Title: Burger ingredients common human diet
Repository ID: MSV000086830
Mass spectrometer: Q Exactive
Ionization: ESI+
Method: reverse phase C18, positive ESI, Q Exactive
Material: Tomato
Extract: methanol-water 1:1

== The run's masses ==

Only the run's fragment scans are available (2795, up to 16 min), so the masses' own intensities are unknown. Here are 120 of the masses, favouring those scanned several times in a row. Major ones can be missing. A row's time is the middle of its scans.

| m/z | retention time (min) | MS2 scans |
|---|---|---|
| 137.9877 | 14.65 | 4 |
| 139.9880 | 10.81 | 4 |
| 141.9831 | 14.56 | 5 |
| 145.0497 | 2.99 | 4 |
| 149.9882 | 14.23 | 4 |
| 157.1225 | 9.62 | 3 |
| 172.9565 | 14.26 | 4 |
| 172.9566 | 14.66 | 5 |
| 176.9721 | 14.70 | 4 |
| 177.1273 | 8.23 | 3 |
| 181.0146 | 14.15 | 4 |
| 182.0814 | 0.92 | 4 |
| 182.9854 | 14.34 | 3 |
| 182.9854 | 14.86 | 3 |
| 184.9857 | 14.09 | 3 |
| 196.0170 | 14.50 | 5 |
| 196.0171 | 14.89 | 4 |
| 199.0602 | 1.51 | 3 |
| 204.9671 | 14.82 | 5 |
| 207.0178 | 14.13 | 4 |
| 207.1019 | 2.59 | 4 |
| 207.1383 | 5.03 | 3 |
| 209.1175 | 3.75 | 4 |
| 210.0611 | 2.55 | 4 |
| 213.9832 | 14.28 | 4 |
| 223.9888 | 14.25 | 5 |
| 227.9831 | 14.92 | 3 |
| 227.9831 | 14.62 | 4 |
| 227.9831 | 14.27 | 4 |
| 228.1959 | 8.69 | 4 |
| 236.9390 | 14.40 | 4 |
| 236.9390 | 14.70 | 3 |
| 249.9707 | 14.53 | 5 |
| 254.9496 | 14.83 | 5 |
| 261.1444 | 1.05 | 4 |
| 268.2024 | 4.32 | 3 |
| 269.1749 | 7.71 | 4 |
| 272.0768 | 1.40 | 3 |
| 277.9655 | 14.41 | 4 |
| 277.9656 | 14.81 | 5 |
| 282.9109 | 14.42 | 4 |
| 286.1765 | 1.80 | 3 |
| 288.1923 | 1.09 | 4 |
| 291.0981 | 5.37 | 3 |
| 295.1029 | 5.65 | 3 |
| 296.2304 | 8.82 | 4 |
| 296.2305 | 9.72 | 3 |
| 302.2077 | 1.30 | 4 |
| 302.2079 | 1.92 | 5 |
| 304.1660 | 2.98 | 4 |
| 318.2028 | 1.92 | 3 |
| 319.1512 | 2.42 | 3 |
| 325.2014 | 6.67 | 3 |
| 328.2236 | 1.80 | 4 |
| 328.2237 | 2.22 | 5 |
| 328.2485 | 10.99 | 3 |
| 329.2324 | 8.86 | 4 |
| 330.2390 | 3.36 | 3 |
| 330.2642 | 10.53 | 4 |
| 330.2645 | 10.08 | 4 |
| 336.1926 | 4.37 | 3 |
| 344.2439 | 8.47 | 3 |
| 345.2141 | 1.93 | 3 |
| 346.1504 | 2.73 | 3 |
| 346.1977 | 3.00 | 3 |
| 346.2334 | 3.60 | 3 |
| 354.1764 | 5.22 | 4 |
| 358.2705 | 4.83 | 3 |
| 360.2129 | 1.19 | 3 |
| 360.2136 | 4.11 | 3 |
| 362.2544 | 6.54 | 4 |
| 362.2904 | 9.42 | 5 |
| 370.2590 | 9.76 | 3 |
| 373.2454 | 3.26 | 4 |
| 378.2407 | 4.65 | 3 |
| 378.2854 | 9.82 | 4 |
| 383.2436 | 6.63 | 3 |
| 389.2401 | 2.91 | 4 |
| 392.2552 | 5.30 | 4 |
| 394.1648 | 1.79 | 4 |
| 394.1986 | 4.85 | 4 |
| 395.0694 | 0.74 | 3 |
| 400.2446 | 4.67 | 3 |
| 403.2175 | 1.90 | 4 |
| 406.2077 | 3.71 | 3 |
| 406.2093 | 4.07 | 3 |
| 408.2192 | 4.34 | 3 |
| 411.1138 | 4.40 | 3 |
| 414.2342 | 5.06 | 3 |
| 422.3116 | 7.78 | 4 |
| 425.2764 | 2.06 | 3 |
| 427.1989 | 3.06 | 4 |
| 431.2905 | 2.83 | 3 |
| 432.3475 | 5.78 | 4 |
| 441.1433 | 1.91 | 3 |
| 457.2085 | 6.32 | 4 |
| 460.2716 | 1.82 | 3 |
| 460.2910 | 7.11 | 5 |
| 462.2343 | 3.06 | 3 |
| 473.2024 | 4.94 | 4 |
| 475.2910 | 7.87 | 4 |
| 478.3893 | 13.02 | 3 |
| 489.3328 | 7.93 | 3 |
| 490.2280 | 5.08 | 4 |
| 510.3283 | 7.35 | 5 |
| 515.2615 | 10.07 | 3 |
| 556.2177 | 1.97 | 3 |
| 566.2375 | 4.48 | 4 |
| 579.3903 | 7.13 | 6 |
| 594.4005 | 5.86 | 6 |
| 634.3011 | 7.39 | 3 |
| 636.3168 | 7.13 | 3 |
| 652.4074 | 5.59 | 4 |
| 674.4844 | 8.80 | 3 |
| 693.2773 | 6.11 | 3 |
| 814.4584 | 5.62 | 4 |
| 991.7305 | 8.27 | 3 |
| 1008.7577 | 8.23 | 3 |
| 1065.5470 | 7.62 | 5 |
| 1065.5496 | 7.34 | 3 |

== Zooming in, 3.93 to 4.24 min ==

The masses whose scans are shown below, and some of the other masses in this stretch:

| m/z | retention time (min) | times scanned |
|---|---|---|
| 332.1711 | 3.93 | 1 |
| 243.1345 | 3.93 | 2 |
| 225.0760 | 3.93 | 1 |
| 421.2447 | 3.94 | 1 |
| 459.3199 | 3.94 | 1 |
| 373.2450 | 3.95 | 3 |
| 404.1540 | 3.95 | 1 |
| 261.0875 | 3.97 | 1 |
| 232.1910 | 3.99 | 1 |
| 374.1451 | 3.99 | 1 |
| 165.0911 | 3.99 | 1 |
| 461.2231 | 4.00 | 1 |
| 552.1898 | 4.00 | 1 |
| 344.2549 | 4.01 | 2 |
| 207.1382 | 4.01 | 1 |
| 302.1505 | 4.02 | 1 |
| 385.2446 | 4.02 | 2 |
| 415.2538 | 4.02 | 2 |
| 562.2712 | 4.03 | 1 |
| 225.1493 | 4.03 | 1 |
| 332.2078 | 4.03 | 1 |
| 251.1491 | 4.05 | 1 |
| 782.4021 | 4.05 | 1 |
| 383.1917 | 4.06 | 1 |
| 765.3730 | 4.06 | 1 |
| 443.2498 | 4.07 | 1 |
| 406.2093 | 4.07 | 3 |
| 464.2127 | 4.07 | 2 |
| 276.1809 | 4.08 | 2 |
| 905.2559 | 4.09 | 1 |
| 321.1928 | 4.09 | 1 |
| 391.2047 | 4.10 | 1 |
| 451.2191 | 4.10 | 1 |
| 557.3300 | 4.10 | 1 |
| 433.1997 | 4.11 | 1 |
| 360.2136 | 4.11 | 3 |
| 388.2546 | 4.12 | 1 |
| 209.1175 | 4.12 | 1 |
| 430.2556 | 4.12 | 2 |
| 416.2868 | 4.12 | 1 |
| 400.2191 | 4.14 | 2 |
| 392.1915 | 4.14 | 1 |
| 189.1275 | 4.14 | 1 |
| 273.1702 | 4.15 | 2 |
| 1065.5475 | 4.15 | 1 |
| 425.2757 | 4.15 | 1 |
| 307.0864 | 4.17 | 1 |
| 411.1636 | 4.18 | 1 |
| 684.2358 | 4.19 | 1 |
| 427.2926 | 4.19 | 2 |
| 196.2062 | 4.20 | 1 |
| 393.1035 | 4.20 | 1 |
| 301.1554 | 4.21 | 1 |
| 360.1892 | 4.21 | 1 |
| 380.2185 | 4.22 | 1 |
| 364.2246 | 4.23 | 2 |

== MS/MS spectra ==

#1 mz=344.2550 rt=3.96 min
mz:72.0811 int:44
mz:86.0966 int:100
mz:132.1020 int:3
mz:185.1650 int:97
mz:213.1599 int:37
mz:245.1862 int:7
C17H34N3O4+; most likely C17H33N3O4 as [M+H]+. No structure assigned. Confidence 0.99. Class: Polypeptides.
Possible structures for C17H33N3O4 [M+H]+ (probability):
Val-Ile-Ile, CCC(C)C(NC(=O)C(NC(=O)C(N)C(C)C)C(C)CC)C(=O)O, p=6%
Val-Ile-Leu, CCC(C)C(NC(=O)C(N)C(C)C)C(=O)NC(CC(C)C)C(=O)O, p=4%
Val-Leu-Ile, CCC(C)C(NC(=O)C(CC(C)C)NC(=O)C(N)C(C)C)C(=O)O, p=3%
something else, p=87%
Peak formulas, by exact mass:
245.1862 C12H25N2O3+
213.1599 C11H21N2O2+
185.1650 C10H21N2O+
86.0966 C5H12N+
72.0811 C4H10N+

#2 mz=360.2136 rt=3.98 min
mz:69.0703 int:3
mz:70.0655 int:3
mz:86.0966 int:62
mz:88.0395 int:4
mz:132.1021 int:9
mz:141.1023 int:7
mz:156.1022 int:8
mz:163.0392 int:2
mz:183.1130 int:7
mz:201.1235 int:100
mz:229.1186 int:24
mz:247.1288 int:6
C16H30N3O6+; most likely C16H29N3O6 as [M+H]+. No structure assigned. Confidence 0.99. Class: Polypeptides.
Possible structures for C16H29N3O6 [M+H]+ (probability):
Asp-Ile-Ile, CCC(C)C(NC(=O)C(NC(=O)C(N)CC(=O)O)C(C)CC)C(=O)O, p=11%
Asp-Leu-Ile, CCC(C)C(NC(=O)C(CC(C)C)NC(=O)C(N)CC(=O)O)C(=O)O, p=8%
Asp-Leu-Leu, CC(C)CC(NC(=O)C(CC(C)C)NC(=O)C(N)CC(=O)O)C(=O)O, p=7%
Asp-Ile-Leu, CCC(C)C(NC(=O)C(N)CC(=O)O)C(=O)NC(CC(C)C)C(=O)O, p=7%
something else, p=67%
Peak formulas, by exact mass:
247.1288 C10H19N2O5+
229.1186 C10H17N2O4+
201.1235 C9H17N2O3+
183.1130 C9H15N2O2+
156.1022 C8H14NO2+
141.1023 C7H13N2O+
132.1021 C6H14NO2+
86.0966 C5H12N+

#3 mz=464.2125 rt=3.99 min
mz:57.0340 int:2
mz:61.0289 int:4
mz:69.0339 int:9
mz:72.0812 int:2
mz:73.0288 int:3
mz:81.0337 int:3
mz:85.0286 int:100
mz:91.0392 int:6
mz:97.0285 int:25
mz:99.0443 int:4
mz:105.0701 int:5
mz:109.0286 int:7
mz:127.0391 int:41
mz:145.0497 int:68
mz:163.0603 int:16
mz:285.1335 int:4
C20H34NO11+; most likely C20H30O11 as [M+NH4]+. No structure assigned. Confidence 1.00. Class: Organooxygen compounds.
Possible structures for C20H30O11 [M+NH4]+ (probability):
OCC1OC(OCC2OC(OCCc3ccccc3)C(O)C(O)C2O)C(O)C(O)C1O, p=13%
Phenethyl sophoroside, OCC1OC(OC2C(OCCc3ccccc3)OC(CO)C(O)C2O)C(O)C(O)C1O, p=7%
something else, p=80%
Peak formulas, by exact mass:
285.1335 C14H21O6+
163.0603 C6H11O5+
145.0497 C6H9O4+
127.0391 C6H7O3+
109.0286 C6H5O2+
105.0701 C8H9+
99.0443 C5H7O2+
97.0285 C5H5O2+
91.0392 C3H7O3+
85.0286 C4H5O2+
69.0339 C4H5O+
61.0289 C2H5O2+

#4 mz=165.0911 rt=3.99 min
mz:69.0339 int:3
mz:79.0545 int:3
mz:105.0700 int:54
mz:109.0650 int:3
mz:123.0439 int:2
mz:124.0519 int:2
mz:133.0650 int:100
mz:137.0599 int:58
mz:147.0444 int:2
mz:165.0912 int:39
The ion is C10H13O2+. Confidence 1.00. Class: Phenols. May be an in-source fragment.
Peak formulas, by exact mass:
165.0912 C10H13O2+ (precursor)
137.0599 C8H9O2+
133.0650 C9H9O+
105.0700 C8H9+

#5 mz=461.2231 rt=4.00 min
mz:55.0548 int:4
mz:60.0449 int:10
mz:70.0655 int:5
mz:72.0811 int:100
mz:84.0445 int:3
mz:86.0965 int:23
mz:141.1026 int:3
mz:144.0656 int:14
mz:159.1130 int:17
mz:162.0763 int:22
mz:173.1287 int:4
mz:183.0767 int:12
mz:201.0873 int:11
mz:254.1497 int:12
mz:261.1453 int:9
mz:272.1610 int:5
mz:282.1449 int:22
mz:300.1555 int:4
Low-mass fragments fit 162.0763 C6H12NO4+, 159.1130 C7H15N2O2+, 144.0656 C6H10NO3+, 86.0965 C5H12N+, 72.0811 C4H10N+, 70.0655 C4H8N+, 60.0449 C2H6NO+. Commonly read as 86.0965 (leucine or isoleucine immonium), though other structures fit.

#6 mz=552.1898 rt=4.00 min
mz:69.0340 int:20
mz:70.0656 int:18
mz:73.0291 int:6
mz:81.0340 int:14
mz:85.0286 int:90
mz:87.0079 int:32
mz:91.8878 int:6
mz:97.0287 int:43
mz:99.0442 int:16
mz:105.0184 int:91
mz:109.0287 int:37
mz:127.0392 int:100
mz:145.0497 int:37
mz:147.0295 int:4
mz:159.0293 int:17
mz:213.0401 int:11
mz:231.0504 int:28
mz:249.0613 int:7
C22H34NO15+; most likely C22H30O15 as [M+NH4]+. No structure assigned. Confidence 0.96.
Peak formulas, by exact mass:
249.0613 C9H13O8+
231.0504 C9H11O7+
213.0401 C9H9O6+
159.0293 C6H7O5+
147.0295 C5H7O5+
145.0497 C6H9O4+
127.0392 C6H7O3+
109.0287 C6H5O2+
105.0184 C3H5O4+
99.0442 C5H7O2+
97.0287 C5H5O2+
87.0079 C3H3O3+
85.0286 C4H5O2+
81.0340 C5H5O+
73.0291 C3H5O2+
69.0340 C4H5O+

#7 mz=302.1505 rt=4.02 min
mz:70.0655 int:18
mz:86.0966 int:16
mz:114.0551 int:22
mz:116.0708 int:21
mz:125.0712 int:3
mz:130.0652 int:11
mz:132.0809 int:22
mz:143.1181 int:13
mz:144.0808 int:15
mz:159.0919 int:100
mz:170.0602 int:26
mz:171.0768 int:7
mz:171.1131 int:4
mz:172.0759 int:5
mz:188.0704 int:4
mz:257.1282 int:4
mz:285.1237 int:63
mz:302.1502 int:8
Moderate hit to trp-pro, NC(Cc1c[nH]c2ccccc12)C(=O)N1CCCC1C(=O)O; C16H19N3O3 as [M+H]+. The formula is firmer than the structure. Class: Organic acids and derivatives / Carboxylic acids and derivatives.
Peak formulas, by exact mass:
302.1502 C16H20N3O3+ (precursor)
285.1237 C16H17N2O3+
257.1282 C15H17N2O2+
170.0602 C11H8NO+
159.0919 C10H11N2+
144.0808 C10H10N+
132.0809 C9H10N+

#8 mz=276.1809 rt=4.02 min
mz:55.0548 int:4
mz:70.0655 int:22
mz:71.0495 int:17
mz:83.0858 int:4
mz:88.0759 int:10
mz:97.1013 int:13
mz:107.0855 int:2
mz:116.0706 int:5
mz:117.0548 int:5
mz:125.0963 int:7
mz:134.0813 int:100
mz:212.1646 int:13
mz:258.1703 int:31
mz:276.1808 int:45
C13H26NO5+; most likely C13H25NO5 as [M+H]+. No structure assigned. Confidence 0.99.
Peak formulas, by exact mass:
276.1808 C13H26NO5+ (precursor)
258.1703 C13H24NO4+
212.1646 C12H22NO2+
134.0813 C5H12NO3+
125.0963 C8H13O+
117.0548 C5H9O3+
116.0706 C5H10NO2+
97.1013 C7H13+
88.0759 C4H10NO+
71.0495 C4H7O+
70.0655 C4H8N+
55.0548 C4H7+

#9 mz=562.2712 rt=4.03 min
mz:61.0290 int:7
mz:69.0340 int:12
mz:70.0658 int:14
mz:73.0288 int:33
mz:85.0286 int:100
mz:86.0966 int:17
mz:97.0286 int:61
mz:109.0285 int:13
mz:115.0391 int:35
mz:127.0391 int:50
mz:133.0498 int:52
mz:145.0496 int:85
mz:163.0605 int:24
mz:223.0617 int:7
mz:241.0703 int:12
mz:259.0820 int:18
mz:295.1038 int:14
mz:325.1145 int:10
C22H44NO15+; most likely C22H40O15 as [M+NH4]+. No structure assigned. Confidence 0.96.
Peak formulas, by exact mass:
325.1145 C12H21O10+
295.1038 C11H19O9+
259.0820 C11H15O7+
241.0703 C11H13O6+
163.0605 C6H11O5+
145.0496 C6H9O4+
133.0498 C5H9O4+
127.0391 C6H7O3+
115.0391 C5H7O3+
109.0285 C6H5O2+
97.0286 C5H5O2+
85.0286 C4H5O2+
73.0288 C3H5O2+
69.0340 C4H5O+
61.0290 C2H5O2+

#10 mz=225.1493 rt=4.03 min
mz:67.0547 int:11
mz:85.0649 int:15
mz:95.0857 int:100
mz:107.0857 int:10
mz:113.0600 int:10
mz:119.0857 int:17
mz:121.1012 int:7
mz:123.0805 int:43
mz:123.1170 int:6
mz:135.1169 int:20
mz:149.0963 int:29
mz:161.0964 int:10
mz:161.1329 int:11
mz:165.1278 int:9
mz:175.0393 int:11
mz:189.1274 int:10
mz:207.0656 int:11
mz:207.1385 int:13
C13H21O3+; most likely C13H20O3 as [M+H]+. No structure assigned. Confidence 0.86.
Peak formulas, by exact mass:
207.1385 C13H19O2+
189.1274 C13H17O+
165.1278 C11H17O+
161.1329 C12H17+
161.0964 C11H13O+
149.0963 C10H13O+
135.1169 C10H15+
123.1170 C9H15+
123.0805 C8H11O+
121.1012 C9H13+
119.0857 C9H11+
113.0600 C6H9O2+
107.0857 C8H11+
95.0857 C7H11+
85.0649 C5H9O+
67.0547 C5H7+

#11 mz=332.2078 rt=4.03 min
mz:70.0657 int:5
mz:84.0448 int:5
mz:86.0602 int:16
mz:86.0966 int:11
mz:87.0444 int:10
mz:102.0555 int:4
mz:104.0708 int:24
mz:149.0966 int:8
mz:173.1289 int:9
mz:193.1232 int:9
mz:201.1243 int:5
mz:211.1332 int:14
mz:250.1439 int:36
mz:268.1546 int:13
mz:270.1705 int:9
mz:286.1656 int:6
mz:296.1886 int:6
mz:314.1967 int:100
C16H30NO6+; most likely C16H29NO6 as [M+H]+. No structure assigned. Confidence 0.73.
Peak formulas, by exact mass:
314.1967 C16H28NO5+
286.1656 C14H24NO5+
270.1705 C14H24NO4+
268.1546 C14H22NO4+
250.1439 C14H20NO3+
211.1332 C12H19O3+
149.0966 C10H13O+
104.0708 C4H10NO2+
102.0555 C4H8NO2+
87.0444 C4H7O2+
86.0966 C5H12N+
86.0602 C4H8NO+
84.0448 C4H6NO+
70.0657 C4H8N+

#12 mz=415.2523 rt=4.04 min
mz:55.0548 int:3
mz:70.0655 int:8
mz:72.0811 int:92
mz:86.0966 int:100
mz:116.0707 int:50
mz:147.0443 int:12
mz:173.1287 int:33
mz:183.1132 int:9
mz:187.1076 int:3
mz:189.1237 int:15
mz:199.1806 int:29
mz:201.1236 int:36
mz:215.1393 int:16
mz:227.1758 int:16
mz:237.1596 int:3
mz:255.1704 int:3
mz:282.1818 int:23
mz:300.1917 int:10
Low-mass fragments fit 173.1287 C8H17N2O2+, 116.0707 C5H10NO2+, 86.0966 C5H12N+, 72.0811 C4H10N+, 70.0655 C4H8N+. Commonly read as 86.0966 (leucine or isoleucine immonium), though other structures fit.

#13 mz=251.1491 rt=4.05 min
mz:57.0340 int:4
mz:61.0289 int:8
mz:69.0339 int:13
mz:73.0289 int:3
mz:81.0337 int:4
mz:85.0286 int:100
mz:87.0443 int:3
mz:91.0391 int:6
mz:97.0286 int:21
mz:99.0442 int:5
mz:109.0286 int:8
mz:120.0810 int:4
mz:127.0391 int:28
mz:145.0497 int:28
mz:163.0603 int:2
C11H23O6+; most likely C11H22O6 as [M+H]+. No structure assigned. Confidence 0.99.
Peak formulas, by exact mass:
127.0391 C6H7O3+
109.0286 C6H5O2+
99.0442 C5H7O2+
97.0286 C5H5O2+
91.0391 C3H7O3+
85.0286 C4H5O2+
69.0339 C4H5O+
61.0289 C2H5O2+

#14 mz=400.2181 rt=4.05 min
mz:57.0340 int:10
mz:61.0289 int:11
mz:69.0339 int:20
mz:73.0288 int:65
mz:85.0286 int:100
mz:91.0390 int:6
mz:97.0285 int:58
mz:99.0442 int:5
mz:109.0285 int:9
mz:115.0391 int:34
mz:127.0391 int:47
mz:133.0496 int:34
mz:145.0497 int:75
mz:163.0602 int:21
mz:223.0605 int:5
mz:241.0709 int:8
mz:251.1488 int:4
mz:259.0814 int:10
C16H34NO10+; most likely C16H30O10 as [M+NH4]+. No structure assigned. Confidence 1.00. Class: Fatty Acyls.
Possible structures for C16H30O10 [M+NH4]+ (probability):
CC(C)CCOC1OC(COC2OCC(O)C(O)C2O)C(O)C(O)C1O, p=10%
CCCCCOC1OC(COC2OCC(O)C(O)C2O)C(O)C(O)C1O (in silico), p=8%
something else, p=82%
Peak formulas, by exact mass:
251.1488 C11H23O6+
163.0602 C6H11O5+
145.0497 C6H9O4+
133.0496 C5H9O4+
127.0391 C6H7O3+
115.0391 C5H7O3+
109.0285 C6H5O2+
99.0442 C5H7O2+
97.0285 C5H5O2+
91.0390 C3H7O3+
85.0286 C4H5O2+
73.0288 C3H5O2+
69.0339 C4H5O+
61.0289 C2H5O2+
57.0340 C3H5O+

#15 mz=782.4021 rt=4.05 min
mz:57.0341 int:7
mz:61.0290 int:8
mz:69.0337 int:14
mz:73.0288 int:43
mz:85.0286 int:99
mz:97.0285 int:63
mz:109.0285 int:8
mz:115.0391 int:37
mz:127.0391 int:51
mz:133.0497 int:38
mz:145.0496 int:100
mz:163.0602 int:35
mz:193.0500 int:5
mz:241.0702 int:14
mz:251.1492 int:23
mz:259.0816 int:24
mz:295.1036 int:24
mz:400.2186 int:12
C32H64NO20+; most likely C16H30O10 as [2M+NH4]+. No structure assigned. Confidence 0.85. Class: Fatty Acyls. This ion alone may not settle the call.
Peak formulas, by exact mass:
400.2186 C16H34NO10+
295.1036 C11H19O9+
259.0816 C11H15O7+
251.1492 C11H23O6+
241.0702 C11H13O6+
193.0500 C10H9O4+
163.0602 C6H11O5+
145.0496 C6H9O4+
133.0497 C5H9O4+
127.0391 C6H7O3+
115.0391 C5H7O3+
109.0285 C6H5O2+
97.0285 C5H5O2+
85.0286 C4H5O2+
73.0288 C3H5O2+
69.0337 C4H5O+
61.0290 C2H5O2+
57.0341 C3H5O+

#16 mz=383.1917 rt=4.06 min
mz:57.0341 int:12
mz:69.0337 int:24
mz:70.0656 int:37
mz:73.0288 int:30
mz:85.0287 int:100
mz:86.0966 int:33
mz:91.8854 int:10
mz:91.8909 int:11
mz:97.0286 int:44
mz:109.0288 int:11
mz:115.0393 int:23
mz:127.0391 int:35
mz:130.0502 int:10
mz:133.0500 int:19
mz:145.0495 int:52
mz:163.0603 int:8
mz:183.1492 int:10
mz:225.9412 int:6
Comes out with scan 14, and together they fit one molecule, C16H30O10, as [M+NH4]+ there and [M+H]+ here. From this scan alone: Low-mass fragments fit 163.0603 C6H11O5+, 133.0500 C5H9O4+, 130.0502 C5H8NO3+, 127.0391 C6H7O3+, 115.0393 C5H7O3+, 109.0288 C6H5O2+, 97.0286 C5H5O2+, 86.0966 C5H12N+, 85.0287 C4H5O2+, 73.0288 C3H5O2+, 70.0656 C4H8N+, 69.0337 C4H5O+, 57.0341 C3H5O+. Commonly read as 86.0966 (leucine or isoleucine immonium), 70.0656 (proline immonium), though other structures fit.

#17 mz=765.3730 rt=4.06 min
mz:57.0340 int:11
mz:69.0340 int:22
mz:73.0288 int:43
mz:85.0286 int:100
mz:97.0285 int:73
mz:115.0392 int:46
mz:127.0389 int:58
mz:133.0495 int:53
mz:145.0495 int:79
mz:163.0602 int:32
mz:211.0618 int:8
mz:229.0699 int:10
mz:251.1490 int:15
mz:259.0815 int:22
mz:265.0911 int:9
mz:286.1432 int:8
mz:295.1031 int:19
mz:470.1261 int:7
Elutes with scan 15, and together they fit one molecule, C16H30O10, as [2M+NH4]+ there and [2M+H]+ here. Without that clue: Low-mass fragments fit 127.0389 C6H7O3+, 115.0392 C5H7O3+, 97.0285 C5H5O2+, 85.0286 C4H5O2+, 73.0288 C3H5O2+, 69.0340 C4H5O+, 57.0340 C3H5O+.

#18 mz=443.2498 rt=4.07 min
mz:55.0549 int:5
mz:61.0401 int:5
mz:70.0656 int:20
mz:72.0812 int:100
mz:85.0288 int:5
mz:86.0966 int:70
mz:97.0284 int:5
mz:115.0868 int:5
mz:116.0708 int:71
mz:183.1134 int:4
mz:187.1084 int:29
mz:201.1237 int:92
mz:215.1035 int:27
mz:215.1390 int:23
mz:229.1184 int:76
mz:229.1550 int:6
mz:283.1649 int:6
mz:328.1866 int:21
C20H35N4O7+; most likely C20H34N4O7 as [M+H]+. No structure assigned. Confidence 0.99.
Peak formulas, by exact mass:
328.1866 C15H26N3O5+
283.1649 C14H23N2O4+
229.1550 C11H21N2O3+
229.1184 C10H17N2O4+
215.1390 C10H19N2O3+
215.1035 C9H15N2O4+
201.1237 C9H17N2O3+
187.1084 C8H15N2O3+
183.1134 C9H15N2O2+
116.0708 C5H10NO2+
115.0868 C5H11N2O+
97.0284 C5H5O2+
86.0966 C5H12N+
85.0288 C4H5O2+
72.0812 C4H10N+
70.0656 C4H8N+
55.0549 C4H7+

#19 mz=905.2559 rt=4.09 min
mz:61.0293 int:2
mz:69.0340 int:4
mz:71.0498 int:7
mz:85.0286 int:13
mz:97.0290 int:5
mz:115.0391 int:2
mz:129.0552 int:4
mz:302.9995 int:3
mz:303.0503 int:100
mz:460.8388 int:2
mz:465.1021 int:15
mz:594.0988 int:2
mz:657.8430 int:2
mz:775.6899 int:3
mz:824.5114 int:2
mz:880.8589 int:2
The ion is C38H49O25+. Confidence 1.00. Class: Flavonoids.
Peak formulas, by exact mass:
465.1021 C21H21O12+
303.0503 C15H11O7+
97.0290 C5H5O2+
85.0286 C4H5O2+
71.0498 C4H7O+
69.0340 C4H5O+

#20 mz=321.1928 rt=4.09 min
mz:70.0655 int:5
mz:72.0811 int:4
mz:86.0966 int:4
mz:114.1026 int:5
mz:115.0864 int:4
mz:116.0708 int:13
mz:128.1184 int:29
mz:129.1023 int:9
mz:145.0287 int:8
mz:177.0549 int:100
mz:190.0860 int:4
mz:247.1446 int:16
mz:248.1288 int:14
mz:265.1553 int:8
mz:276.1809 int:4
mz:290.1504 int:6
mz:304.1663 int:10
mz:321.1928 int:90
C16H25N4O3+; most likely C16H24N4O3 as [M+H]+. No structure assigned. Confidence 0.94. Class: Cinnamic acids and derivatives.
Possible structures for C16H24N4O3 [M+H]+ (probability):
CN=C(N)NCCCCNC(=O)C=Cc1ccc(O)c(OC)c1 (in silico), p=20%
something else, p=80%
Peak formulas, by exact mass:
321.1928 C16H25N4O3+ (precursor)
304.1663 C16H22N3O3+
290.1504 C15H20N3O3+
265.1553 C14H21N2O3+
248.1288 C14H18NO3+
247.1446 C14H19N2O2+
177.0549 C10H9O3+
145.0287 C9H5O2+
129.1023 C6H13N2O+
128.1184 C6H14N3+
116.0708 C5H10NO2+
114.1026 C5H12N3+
86.0966 C5H12N+
70.0655 C4H8N+

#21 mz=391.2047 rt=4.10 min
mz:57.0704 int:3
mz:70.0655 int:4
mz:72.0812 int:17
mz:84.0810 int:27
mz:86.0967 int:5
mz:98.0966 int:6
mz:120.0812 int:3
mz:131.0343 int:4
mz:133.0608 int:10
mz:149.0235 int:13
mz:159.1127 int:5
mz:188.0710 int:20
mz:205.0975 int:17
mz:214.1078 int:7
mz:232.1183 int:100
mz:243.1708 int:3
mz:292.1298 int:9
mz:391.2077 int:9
Low-mass fragments fit 98.0966 C6H12N+, 84.0810 C5H10N+, 72.0812 C4H10N+. Commonly read as 84.0810 (lysine or pipecolate immonium), though other structures fit.

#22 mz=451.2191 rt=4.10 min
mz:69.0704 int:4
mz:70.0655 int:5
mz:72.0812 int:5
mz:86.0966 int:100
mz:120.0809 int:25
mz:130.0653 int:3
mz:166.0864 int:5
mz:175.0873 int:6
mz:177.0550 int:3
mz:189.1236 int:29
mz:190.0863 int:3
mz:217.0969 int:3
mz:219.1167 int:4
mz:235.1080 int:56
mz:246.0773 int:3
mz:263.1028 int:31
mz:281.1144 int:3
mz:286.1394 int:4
C21H31N4O7+; most likely C21H30N4O7 as [M+H]+. No structure assigned. Confidence 0.95. Class: Polypeptides.
Possible structures for C21H30N4O7 [M+H]+ (probability):
CC(C)CC(NC(=O)C(Cc1ccccc1)NC(=O)C(N)CC(=O)O)C(=O)NCC(=O)O (in silico), p=8%
CCC(C)C(NC(=O)C(Cc1ccccc1)NC(=O)C(N)CC(=O)O)C(=O)NCC(=O)O (in silico), p=4%
something else, p=88%
Peak formulas, by exact mass:
263.1028 C13H15N2O4+
235.1080 C12H15N2O3+
219.1167 C17H15+
189.1236 C8H17N2O3+
175.0873 C10H11N2O+
166.0864 C9H12NO2+
120.0809 C8H10N+
86.0966 C5H12N+
72.0812 C4H10N+
70.0655 C4H8N+
69.0704 C5H9+

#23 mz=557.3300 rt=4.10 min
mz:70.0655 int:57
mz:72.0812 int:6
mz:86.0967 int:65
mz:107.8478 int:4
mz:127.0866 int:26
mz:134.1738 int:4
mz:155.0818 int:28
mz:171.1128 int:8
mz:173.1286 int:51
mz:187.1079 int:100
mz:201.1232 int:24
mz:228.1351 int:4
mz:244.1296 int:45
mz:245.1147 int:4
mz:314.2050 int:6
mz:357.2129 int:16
C25H45N6O8+; most likely C25H44N6O8 as [M+H]+. No structure assigned. Confidence 0.99. Class: Polypeptides.
Peak formulas, by exact mass:
357.2129 C16H29N4O5+
314.2050 C10H28N5O6+
245.1147 C11H13N6O+
244.1296 C10H18N3O4+
201.1232 C9H17N2O3+
187.1079 C8H15N2O3+
173.1286 C8H17N2O2+
171.1128 C8H15N2O2+
155.0818 C7H11N2O2+
127.0866 C6H11N2O+
86.0967 C5H12N+
72.0812 C4H10N+
70.0655 C4H8N+

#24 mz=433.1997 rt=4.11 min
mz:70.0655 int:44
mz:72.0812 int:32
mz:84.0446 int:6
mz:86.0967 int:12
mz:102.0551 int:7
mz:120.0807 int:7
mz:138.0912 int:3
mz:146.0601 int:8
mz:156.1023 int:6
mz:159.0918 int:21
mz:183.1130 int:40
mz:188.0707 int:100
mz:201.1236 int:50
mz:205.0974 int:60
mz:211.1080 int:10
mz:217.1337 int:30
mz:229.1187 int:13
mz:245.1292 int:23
Tentative formulas, best first: C20H26FN6O4+, score 0.10. Low-mass fragments fit 159.0918 C10H11N2+, 156.1023 C8H14NO2+, 120.0807 C8H10N+, 102.0551 C4H8NO2+, 86.0967 C5H12N+, 84.0446 C4H6NO+, 72.0812 C4H10N+, 70.0655 C4H8N+. Commonly read as 159.0918 (tryptophan immonium), 70.0655 (proline immonium), though other structures fit.

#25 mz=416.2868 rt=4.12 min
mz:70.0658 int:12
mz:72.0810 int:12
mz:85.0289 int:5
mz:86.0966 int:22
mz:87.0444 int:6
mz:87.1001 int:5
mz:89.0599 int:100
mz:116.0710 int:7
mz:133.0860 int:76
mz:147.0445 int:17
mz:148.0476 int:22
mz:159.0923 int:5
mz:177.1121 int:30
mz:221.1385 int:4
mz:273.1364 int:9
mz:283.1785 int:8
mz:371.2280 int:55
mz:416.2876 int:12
Best ion formula, uncertain: C18H42NO9+. Confidence 0.84. Class: Organooxygen compounds.
Peak formulas, by exact mass:
416.2876 C18H42NO9+ (precursor)
371.2280 C16H35O9+
221.1385 C10H21O5+
177.1121 C8H17O4+
147.0445 C9H7O2+
133.0860 C6H13O3+
89.0599 C4H9O2+
87.0444 C4H7O2+
85.0289 C4H5O2+

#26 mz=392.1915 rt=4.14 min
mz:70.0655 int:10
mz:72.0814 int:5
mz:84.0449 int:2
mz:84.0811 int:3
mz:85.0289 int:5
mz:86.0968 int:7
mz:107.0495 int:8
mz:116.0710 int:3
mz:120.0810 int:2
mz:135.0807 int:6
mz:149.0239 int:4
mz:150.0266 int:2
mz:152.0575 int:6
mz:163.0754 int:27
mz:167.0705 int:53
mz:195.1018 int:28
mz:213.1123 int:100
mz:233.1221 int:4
Tentatively Dihydrosyringin, COc1cc(CCCO)cc(OC)c1OC1OC(CO)C(O)C(O)C1O or a related isomer (C17H26O9, [M+NH4]+). Confidence 0.59. Class: Organooxygen compounds.
Peak formulas, by exact mass:
213.1123 C11H17O4+
195.1018 C11H15O3+
167.0705 C9H11O3+
163.0754 C10H11O2+
135.0807 C9H11O+
107.0495 C7H7O+
85.0289 C4H5O2+

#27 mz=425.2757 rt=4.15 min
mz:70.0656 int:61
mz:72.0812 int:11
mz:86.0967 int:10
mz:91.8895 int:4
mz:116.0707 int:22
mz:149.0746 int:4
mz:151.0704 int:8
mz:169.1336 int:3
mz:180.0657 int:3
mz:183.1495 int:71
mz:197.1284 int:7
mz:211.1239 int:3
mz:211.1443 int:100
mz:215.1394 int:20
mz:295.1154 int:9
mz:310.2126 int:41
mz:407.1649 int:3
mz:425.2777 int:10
C21H37N4O5+; most likely C21H36N4O5 as [M+H]+. No structure assigned. Confidence 0.97.
Possible structures for C21H36N4O5 [M+H]+ (probability):
CC(C)CC(N)C(=O)N1CCCC1C(=O)NC(C(=O)N1CCCC1C(=O)O)C(C)C (in silico), p=11%
CCC(C)C(N)C(=O)N1CCCC1C(=O)NC(C(=O)N1CCCC1C(=O)O)C(C)C (in silico), p=3%
something else, p=86%
Peak formulas, by exact mass:
425.2777 C21H37N4O5+ (precursor)
310.2126 C16H28N3O3+
215.1394 C10H19N2O3+
211.1443 C11H19N2O2+
197.1284 C10H17N2O2+
183.1495 C10H19N2O+
116.0707 C5H10NO2+
86.0967 C5H12N+
72.0812 C4H10N+
70.0656 C4H8N+

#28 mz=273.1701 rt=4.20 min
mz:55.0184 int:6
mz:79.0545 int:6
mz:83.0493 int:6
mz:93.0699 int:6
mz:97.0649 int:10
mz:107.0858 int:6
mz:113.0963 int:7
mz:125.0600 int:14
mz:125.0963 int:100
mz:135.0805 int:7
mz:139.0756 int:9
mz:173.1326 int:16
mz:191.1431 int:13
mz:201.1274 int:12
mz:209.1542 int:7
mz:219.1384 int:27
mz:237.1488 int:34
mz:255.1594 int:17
C14H25O5+; most likely C14H24O5 as [M+H]+. No structure assigned. Confidence 0.78.
Peak formulas, by exact mass:
255.1594 C14H23O4+
237.1488 C14H21O3+
219.1384 C14H19O2+
209.1542 C13H21O2+
201.1274 C14H17O+
191.1431 C13H19O+
173.1326 C13H17+
139.0756 C8H11O2+
135.0805 C9H11O+
125.0963 C8H13O+
125.0600 C7H9O2+
113.0963 C7H13O+
107.0858 C8H11+
97.0649 C6H9O+
93.0699 C7H9+
83.0493 C5H7O+
79.0545 C6H7+
55.0184 C3H3O+

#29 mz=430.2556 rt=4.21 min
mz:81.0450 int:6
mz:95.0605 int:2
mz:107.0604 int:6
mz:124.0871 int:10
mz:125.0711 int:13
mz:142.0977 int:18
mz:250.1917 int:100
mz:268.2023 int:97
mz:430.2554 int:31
C20H36N3O7+; most likely C20H35N3O7 as [M+H]+. No structure assigned. Confidence 0.99. Class: Fatty Acyls.
Possible structures for C20H35N3O7 [M+H]+ (probability):
CCCCCCCC(=O)NC(COC1OC(CO)C(O)C(O)C1O)Cc1cnc[nH]1 (in silico), p=22%
something else, p=78%
Peak formulas, by exact mass:
430.2554 C20H36N3O7+ (precursor)
268.2023 C14H26N3O2+
250.1917 C14H24N3O+
142.0977 C6H12N3O+
125.0711 C6H9N2O+
124.0871 C6H10N3+
107.0604 C6H7N2+
81.0450 C4H5N2+

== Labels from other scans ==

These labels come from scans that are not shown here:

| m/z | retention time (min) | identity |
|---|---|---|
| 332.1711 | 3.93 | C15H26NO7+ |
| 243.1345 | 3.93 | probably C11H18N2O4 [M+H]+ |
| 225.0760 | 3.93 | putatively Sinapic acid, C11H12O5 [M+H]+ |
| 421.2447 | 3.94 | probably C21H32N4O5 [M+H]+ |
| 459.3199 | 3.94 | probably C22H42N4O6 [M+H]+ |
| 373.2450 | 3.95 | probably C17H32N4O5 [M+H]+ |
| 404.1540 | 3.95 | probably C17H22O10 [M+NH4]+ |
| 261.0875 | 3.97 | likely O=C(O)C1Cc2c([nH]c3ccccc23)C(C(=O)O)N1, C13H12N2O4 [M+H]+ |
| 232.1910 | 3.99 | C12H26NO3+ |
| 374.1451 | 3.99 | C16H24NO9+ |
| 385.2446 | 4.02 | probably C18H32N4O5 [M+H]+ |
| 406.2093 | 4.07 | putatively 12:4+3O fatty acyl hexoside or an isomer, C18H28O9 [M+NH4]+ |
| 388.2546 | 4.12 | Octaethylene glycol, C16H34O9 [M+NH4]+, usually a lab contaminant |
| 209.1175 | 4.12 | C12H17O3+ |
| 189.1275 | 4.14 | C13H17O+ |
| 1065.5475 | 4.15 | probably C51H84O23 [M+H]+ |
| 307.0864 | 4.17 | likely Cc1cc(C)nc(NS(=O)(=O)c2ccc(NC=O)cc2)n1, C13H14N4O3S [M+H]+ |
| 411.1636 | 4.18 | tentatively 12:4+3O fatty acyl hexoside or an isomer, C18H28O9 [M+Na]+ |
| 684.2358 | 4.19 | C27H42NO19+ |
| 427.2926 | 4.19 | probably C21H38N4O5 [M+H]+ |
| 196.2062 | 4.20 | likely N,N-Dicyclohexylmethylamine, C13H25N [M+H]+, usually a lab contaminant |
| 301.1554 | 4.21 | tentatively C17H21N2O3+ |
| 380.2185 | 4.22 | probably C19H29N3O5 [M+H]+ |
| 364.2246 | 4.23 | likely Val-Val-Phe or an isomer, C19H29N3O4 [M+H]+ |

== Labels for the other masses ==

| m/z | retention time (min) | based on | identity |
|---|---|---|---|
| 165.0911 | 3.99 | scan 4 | C10H13O2+ |
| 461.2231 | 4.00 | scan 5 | unlabelled |
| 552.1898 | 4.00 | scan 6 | probably C22H30O15 [M+NH4]+ |
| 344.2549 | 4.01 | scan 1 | probably C17H33N3O4 [M+H]+ |
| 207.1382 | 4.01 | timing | probably [M+H-H2O]+ of the molecule that gives 225.1493 (C13H20O3) |
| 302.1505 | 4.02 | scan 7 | tentatively trp-pro or an isomer, C16H19N3O3 [M+H]+ |
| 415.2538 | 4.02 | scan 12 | unlabelled |
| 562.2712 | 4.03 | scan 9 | probably C22H40O15 [M+NH4]+ |
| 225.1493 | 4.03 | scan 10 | probably C13H20O3 [M+H]+ |
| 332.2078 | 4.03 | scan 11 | probably C16H29NO6 [M+H]+ |
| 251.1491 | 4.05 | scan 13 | probably C11H22O6 [M+H]+ |
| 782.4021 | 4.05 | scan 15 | probably C16H30O10 [2M+NH4]+ |
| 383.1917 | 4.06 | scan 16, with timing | probably [M+H]+ of the molecule that gives 400.2191 (C16H30O10) |
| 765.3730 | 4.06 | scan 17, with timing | probably [2M+H]+ of the molecule that gives 782.4021 (C16H30O10) |
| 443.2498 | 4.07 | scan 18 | probably C20H34N4O7 [M+H]+ |
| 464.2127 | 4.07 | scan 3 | probably C20H30O11 [M+NH4]+ |
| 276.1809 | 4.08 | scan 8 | probably C13H25NO5 [M+H]+ |
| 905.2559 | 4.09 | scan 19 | C38H49O25+ |
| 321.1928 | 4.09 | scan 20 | probably C16H24N4O3 [M+H]+ |
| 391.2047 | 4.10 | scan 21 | unlabelled |
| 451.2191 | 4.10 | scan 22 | probably C21H30N4O7 [M+H]+ |
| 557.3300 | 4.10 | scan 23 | probably C25H44N6O8 [M+H]+ |
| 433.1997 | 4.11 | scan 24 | unlabelled |
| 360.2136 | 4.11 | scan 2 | probably C16H29N3O6 [M+H]+ |
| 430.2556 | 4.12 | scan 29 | probably C20H35N3O7 [M+H]+ |
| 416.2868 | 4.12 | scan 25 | tentatively C18H42NO9+ |
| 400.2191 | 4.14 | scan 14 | probably C16H30O10 [M+NH4]+ |
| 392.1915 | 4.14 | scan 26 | tentatively Dihydrosyringin or an isomer, C17H26O9 [M+NH4]+ |
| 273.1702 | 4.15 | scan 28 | probably C14H24O5 [M+H]+ |
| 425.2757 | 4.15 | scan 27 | probably C21H36N4O5 [M+H]+ |
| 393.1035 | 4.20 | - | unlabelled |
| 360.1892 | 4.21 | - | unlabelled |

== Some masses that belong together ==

- At 4.03 min, 2 masses probably come from one molecule, C13H20O3: 225.1493 [M+H]+ and 207.1382 [M+H-H2O]+.
- At 4.05 min, 2 masses probably come from one molecule, C16H30O10: 782.4021 [2M+NH4]+ and 765.3730 [2M+H]+.
- At 4.14 min, 2 masses probably come from one molecule, C16H30O10: 400.2191 [M+NH4]+ and 383.1917 [M+H]+.